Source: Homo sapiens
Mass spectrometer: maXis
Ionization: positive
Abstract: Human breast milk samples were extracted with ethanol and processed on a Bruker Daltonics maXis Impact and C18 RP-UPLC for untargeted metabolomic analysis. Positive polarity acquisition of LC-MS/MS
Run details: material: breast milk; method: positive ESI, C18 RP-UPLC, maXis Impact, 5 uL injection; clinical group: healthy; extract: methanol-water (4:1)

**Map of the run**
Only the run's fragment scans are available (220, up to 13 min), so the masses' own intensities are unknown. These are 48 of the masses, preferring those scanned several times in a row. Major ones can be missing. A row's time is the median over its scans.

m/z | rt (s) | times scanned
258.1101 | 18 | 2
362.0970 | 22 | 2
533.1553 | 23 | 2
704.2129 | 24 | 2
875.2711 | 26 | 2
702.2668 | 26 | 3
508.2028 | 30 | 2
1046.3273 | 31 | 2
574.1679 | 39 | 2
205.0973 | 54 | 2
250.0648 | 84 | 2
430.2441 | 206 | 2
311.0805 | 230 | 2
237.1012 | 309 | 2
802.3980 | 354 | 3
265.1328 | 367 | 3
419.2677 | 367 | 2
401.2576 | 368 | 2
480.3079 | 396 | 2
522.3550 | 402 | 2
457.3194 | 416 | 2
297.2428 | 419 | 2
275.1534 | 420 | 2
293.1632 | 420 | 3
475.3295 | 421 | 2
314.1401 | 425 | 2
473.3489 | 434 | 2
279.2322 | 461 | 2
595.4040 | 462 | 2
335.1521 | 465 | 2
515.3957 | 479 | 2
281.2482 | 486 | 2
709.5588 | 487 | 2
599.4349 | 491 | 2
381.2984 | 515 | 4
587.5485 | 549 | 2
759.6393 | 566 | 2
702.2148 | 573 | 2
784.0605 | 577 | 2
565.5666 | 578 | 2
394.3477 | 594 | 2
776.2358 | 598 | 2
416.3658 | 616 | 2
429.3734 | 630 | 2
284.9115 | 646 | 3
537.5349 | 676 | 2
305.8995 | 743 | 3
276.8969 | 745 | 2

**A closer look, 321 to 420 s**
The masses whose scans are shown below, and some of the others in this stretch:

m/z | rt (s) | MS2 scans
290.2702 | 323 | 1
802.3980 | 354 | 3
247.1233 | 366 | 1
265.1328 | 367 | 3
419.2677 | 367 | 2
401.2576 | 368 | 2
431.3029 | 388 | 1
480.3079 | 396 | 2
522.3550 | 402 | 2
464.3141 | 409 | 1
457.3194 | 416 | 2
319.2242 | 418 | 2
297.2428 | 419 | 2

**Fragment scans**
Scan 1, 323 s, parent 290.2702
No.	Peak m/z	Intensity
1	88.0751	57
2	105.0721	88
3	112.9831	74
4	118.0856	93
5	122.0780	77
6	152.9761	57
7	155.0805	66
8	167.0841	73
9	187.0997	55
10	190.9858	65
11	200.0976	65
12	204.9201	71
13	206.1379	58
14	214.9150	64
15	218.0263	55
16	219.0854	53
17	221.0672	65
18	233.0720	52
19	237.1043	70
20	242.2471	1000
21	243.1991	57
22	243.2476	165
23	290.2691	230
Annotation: Best ion formula, uncertain: C16H36NO3+. This scan alone may not settle the call.
Peak formulas, by exact mass:
88.0751 = C4H10NO+
118.0856 = C5H12NO2+ (C11H24O lost)
242.2471 = C15H32NO+ (CH4O2 lost)
290.2691 = C16H36NO3+ (precursor)

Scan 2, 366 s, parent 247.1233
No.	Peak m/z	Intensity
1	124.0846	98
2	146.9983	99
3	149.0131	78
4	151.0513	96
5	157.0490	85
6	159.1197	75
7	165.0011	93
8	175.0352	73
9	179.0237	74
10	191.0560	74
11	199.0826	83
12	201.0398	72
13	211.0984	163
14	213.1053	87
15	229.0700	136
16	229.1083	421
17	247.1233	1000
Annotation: Best ion formula, uncertain: C17H15N2+. This ion alone may not settle the call.

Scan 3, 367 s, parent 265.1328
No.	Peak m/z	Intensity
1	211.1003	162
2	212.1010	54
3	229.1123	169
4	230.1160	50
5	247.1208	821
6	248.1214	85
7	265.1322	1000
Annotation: Best ion formula, uncertain: C17H17N2O+. This scan alone may not settle the call.

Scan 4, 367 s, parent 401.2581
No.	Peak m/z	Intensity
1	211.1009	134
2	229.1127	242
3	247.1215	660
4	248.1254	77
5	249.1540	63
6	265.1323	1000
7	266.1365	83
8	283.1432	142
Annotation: Ranked ion formulas (unconfirmed): C19H37N4O3S+, score 0.30. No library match.

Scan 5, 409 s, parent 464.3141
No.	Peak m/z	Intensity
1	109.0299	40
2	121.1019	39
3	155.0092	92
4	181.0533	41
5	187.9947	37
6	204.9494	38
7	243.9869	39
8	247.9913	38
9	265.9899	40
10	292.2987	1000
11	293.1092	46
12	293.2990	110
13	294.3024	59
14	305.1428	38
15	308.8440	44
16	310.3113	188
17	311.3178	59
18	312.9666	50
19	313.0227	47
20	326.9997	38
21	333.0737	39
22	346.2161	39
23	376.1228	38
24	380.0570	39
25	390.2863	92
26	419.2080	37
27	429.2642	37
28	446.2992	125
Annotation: Probably LPE O-18:2, C23H46NO6P, as [M+H]+.
Peak formulas, by exact mass:
292.2987 = C20H38N+ (C3H9O6P lost)
310.3113 = C20H40NO+ (C3H7O5P lost)

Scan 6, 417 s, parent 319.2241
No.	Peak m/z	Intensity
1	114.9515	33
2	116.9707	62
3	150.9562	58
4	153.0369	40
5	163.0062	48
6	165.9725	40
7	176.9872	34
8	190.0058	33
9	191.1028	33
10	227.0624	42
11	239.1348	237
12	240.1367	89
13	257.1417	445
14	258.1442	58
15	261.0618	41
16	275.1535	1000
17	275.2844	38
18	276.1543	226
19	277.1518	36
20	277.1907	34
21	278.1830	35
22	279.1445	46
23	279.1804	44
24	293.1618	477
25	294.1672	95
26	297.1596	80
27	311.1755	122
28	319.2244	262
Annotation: Best ion formula, uncertain: C18H32NaO3+. This ion alone may not settle the call. Much of the strong signal is not assigned to this ion.

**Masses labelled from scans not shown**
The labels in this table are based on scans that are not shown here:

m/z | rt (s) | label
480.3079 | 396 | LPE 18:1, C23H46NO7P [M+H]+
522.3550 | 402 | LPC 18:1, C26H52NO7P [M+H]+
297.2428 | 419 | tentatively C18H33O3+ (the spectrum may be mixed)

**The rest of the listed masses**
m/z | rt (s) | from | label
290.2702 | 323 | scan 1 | tentatively C16H36NO3+
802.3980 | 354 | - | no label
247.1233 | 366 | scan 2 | tentatively C17H15N2+
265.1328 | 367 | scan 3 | tentatively C17H17N2O+
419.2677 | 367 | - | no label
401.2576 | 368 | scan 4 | no label
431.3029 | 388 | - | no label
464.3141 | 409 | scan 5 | likely LPE O-18:2, C23H46NO6P [M+H]+
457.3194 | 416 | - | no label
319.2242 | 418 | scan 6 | tentatively C18H32NaO3+ (the spectrum may be mixed)